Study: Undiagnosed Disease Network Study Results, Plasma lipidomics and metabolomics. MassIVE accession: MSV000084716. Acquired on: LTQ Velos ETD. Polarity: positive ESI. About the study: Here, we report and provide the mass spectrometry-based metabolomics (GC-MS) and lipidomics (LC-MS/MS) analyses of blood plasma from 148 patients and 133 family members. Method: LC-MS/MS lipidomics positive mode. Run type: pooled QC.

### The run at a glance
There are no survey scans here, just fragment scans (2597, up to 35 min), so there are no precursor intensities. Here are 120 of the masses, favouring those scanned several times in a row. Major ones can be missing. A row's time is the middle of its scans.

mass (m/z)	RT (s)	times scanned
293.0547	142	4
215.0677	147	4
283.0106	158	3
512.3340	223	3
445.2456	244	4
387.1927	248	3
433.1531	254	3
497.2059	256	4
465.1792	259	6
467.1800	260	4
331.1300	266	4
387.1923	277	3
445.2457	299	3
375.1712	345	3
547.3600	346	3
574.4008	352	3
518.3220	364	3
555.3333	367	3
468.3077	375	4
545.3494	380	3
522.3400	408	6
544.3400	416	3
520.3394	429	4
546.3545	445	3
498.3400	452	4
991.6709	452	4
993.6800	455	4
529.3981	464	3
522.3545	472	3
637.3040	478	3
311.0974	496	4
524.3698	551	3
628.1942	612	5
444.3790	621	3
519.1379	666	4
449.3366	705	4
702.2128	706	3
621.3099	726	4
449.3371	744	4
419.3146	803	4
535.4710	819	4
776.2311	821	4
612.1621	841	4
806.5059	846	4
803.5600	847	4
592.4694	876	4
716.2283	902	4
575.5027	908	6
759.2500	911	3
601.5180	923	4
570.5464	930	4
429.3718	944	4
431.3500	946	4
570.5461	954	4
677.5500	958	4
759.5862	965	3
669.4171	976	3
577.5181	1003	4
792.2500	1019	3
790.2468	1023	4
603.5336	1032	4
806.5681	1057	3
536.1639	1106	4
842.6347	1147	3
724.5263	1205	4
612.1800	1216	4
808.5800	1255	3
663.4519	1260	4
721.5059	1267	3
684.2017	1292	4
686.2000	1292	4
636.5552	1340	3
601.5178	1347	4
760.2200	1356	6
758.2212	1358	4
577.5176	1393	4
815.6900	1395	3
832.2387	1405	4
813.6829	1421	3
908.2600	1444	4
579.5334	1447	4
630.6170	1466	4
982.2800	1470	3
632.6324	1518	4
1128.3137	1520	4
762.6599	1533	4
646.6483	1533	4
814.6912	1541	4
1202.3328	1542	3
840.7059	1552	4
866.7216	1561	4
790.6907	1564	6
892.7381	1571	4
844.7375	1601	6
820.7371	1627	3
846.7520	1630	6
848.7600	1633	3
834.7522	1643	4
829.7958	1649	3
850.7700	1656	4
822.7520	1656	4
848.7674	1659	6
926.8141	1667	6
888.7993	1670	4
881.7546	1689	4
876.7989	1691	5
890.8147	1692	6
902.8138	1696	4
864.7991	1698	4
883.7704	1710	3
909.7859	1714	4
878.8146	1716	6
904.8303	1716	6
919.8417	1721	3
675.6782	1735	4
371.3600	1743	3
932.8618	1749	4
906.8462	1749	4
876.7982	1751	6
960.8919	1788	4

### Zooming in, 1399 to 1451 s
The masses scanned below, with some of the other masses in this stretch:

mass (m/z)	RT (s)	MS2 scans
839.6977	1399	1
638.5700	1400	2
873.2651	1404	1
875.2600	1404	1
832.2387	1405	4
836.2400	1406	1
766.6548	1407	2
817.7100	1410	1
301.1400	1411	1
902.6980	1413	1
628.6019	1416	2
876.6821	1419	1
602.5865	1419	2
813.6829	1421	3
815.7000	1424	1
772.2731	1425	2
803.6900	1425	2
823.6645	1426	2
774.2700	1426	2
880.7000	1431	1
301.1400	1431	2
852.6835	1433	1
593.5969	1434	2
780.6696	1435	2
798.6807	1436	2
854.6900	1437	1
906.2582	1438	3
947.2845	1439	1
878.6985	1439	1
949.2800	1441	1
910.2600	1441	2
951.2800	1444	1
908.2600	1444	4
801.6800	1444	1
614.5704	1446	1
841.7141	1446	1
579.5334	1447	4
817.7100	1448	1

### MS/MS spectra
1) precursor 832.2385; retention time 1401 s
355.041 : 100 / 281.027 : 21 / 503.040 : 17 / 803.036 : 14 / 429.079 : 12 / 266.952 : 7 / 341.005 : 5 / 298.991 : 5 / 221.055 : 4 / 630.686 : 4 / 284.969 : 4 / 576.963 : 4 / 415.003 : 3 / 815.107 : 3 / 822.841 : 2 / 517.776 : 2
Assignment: Reads as siloxane background ion. This scan alone may not settle the call.

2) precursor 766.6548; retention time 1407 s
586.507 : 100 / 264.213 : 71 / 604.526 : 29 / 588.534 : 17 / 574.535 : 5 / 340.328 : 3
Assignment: The ion is C46H88NO7+. This scan alone may not settle the call.

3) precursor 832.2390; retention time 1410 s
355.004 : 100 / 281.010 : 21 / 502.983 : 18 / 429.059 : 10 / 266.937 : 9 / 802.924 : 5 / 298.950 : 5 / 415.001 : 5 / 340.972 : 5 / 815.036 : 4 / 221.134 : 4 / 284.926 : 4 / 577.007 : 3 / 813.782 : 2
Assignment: Reads as siloxane background ion. This scan alone may not settle the call.

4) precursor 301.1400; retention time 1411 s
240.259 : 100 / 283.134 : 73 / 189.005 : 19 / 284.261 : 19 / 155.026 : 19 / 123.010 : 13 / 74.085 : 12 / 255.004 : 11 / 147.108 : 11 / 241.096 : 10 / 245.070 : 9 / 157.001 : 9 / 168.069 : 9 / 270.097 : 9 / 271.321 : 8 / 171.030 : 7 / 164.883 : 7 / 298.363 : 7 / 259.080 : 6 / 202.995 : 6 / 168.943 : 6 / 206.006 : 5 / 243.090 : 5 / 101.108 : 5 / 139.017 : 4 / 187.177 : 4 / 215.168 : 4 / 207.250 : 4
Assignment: The ion is C16H22NaO4+. Another ion of the same compound would help confirm this.

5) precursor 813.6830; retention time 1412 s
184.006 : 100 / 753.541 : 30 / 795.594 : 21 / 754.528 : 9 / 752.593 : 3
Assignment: Ion C47H94N2O6P+, likely [M+H]+ of C47H93N2O6P; structure open. This scan alone may not settle the call.

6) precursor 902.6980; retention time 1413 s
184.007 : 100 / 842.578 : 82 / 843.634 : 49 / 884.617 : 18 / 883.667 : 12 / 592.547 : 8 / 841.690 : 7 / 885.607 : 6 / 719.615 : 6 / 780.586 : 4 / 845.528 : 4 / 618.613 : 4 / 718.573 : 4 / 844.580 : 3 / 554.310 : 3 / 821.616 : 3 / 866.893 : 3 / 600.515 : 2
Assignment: Ion formula probably C54H97NO7P+. This scan alone may not settle the call.

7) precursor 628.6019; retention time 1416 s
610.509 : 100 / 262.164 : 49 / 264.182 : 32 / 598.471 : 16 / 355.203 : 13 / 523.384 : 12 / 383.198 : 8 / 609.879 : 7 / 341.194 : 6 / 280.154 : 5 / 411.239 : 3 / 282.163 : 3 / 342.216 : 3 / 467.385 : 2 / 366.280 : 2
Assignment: The ion is C42H78NO2+. This scan alone may not settle the call. Much of the strong signal is not assigned to this ion.

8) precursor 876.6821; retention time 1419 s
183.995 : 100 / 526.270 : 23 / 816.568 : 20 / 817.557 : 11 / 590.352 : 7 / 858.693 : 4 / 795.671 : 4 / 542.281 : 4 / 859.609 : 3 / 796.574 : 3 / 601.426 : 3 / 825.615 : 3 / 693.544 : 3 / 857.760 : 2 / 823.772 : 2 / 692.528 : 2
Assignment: Likely the lipid PC O-44:6 (C52H94NO7P, [M+H]+). This scan alone may not settle the call.

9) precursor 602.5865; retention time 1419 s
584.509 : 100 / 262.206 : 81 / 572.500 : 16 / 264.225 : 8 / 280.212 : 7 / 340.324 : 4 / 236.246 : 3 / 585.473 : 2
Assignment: The ion is C40H76NO2+. This scan alone may not settle the call. Much of the strong signal is not assigned to this ion.

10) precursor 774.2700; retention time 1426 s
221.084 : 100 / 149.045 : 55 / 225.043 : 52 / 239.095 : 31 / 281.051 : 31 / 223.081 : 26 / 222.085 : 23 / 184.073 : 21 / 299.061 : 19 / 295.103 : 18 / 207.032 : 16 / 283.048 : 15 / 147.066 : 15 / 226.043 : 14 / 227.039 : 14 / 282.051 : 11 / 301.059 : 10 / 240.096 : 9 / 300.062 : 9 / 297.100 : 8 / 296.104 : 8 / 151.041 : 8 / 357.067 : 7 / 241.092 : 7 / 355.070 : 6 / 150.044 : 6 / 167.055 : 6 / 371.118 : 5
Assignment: Small ions: 149.045 C5H9O5+, 147.066 C6H11O4+.

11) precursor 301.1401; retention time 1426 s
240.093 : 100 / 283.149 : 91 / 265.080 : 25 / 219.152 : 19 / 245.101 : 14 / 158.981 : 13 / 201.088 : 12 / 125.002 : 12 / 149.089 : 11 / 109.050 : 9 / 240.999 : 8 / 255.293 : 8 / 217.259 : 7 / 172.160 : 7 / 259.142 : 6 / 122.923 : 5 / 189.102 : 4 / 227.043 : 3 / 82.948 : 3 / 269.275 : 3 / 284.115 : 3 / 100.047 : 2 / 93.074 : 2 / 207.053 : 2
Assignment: The ion is C16H22NaO4+. Another ion of the same compound would help confirm this.

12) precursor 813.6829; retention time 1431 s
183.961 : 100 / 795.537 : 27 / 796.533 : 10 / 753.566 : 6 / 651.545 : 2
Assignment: Ion formula probably C47H94N2O6P+. This scan alone may not settle the call. Much of the strong signal is not assigned to this ion.

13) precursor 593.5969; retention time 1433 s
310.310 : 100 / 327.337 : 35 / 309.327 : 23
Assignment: Likely CCCCCCCCCCCCCCCCCC(=O)NCCNC(=O)CCCCCCCCCCCCCCCCC or a close isomer (C38H76N2O2, [M+H]+). Likely class: Fatty Acyls.
Annotated peaks: 327.337 C20H43N2O+; 310.310 C20H40NO+; 309.327 C20H41N2+

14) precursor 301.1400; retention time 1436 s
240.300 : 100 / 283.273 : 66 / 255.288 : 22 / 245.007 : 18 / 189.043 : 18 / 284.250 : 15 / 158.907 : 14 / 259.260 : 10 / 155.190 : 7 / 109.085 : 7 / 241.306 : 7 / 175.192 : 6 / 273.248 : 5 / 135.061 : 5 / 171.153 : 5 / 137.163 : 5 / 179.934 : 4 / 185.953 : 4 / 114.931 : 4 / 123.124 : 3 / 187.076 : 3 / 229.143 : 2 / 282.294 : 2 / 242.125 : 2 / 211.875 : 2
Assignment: The ion is C16H22NaO4+. Another ion of the same compound would help confirm this.

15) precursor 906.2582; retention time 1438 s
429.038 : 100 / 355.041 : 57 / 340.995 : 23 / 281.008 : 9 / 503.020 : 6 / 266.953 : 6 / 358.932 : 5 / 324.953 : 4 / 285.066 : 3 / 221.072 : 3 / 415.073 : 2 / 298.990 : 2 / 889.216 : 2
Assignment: Reads as siloxane background ion. This scan alone may not settle the call.

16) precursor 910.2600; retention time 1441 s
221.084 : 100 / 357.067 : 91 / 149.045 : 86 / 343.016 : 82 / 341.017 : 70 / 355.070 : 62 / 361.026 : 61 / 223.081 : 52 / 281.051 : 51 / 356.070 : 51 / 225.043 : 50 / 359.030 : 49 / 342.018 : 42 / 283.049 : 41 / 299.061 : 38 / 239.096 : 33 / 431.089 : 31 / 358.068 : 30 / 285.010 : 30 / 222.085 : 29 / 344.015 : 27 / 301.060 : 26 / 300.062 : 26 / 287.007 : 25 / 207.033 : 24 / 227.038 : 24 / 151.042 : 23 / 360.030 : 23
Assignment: Small ions: 149.045 C5H9O5+.

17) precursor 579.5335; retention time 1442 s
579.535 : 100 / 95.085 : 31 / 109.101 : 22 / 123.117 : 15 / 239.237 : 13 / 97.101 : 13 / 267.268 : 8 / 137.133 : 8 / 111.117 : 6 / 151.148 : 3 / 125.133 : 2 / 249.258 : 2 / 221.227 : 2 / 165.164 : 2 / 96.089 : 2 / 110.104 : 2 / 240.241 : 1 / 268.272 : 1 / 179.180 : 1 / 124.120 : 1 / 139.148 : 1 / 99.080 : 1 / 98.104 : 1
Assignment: Ion formula probably C37H71O4+.
Annotated peaks: 579.535 precursor; 267.268 C18H35O+; 249.258 C18H33+; 239.237 C16H31O+; 221.227 C16H29+; 165.164 C12H21+; 151.148 C11H19+; 137.133 C10H17+; 125.133 C9H17+; 123.117 C9H15+; 111.117 C8H15+; 109.101 C8H13+; 97.101 C7H13+; 95.085 C7H11+

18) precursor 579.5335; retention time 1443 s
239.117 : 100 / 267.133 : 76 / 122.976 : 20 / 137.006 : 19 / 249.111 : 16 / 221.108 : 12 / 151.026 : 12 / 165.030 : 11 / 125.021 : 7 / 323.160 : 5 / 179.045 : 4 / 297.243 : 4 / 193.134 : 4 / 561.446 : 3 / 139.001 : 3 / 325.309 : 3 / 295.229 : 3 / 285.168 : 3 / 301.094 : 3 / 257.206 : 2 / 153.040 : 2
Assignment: The ion is C37H71O4+. This scan alone may not settle the call. Much of the strong signal is not assigned to this ion.

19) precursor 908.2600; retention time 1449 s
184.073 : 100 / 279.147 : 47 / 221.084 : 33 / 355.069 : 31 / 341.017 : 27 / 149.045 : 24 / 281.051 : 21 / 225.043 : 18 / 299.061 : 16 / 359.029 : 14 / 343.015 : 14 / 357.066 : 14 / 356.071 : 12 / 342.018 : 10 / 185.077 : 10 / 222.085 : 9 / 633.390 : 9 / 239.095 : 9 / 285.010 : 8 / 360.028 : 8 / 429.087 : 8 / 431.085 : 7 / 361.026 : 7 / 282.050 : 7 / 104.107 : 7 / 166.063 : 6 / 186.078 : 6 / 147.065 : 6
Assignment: Small ions: 149.045 C5H9O5+, 147.065 C6H11O4+, 104.107 C5H14NO+.

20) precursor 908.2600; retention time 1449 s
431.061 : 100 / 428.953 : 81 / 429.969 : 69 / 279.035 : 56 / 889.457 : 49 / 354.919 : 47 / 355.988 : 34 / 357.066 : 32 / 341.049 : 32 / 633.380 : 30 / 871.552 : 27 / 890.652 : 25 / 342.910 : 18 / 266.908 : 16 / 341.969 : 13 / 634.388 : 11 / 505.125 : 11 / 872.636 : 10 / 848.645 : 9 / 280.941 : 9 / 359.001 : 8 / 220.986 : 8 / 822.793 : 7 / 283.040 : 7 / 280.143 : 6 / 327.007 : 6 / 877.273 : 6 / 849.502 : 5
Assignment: Reads as siloxane background ion. This scan alone may not settle the call.

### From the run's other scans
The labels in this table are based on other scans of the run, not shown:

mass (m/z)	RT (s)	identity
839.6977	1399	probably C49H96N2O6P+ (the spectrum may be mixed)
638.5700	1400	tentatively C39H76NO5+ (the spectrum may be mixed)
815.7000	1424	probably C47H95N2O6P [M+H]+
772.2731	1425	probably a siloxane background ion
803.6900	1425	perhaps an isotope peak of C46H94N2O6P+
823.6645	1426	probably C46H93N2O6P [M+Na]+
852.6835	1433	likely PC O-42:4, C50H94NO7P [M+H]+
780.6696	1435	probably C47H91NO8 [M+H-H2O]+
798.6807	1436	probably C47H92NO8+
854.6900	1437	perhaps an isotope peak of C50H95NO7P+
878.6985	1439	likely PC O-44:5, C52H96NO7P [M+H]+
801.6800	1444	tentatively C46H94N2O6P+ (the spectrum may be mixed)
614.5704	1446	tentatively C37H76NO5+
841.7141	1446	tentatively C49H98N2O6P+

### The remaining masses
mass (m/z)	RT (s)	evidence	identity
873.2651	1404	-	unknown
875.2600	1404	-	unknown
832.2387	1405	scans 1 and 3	probably a siloxane background ion
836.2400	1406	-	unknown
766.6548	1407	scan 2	probably C46H88NO7+
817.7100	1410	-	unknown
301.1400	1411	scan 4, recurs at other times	probably C16H22NaO4+ (perhaps background, or a peak's tail)
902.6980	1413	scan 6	tentatively C54H97NO7P+
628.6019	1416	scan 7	probably C42H78NO2+ (the spectrum may be mixed)
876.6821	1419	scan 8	likely PC O-44:6, C52H94NO7P [M+H]+
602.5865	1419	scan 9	probably C40H76NO2+ (the spectrum may be mixed)
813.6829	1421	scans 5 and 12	probably C47H93N2O6P [M+H]+
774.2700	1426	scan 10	unknown
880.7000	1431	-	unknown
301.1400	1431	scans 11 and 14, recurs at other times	probably C16H22NaO4+ (perhaps background, or a peak's tail)
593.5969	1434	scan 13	likely CCCCCCCCCCCCCCCCCC(=O)NCCNC(=O)CCCCCCCCCCCCCCCCC or an isomer, C38H76N2O2 [M+H]+, usually a lab contaminant
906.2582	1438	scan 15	probably a siloxane background ion
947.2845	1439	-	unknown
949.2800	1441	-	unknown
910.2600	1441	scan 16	unknown
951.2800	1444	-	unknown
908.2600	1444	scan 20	probably a siloxane background ion
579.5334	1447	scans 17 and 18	tentatively C37H71O4+
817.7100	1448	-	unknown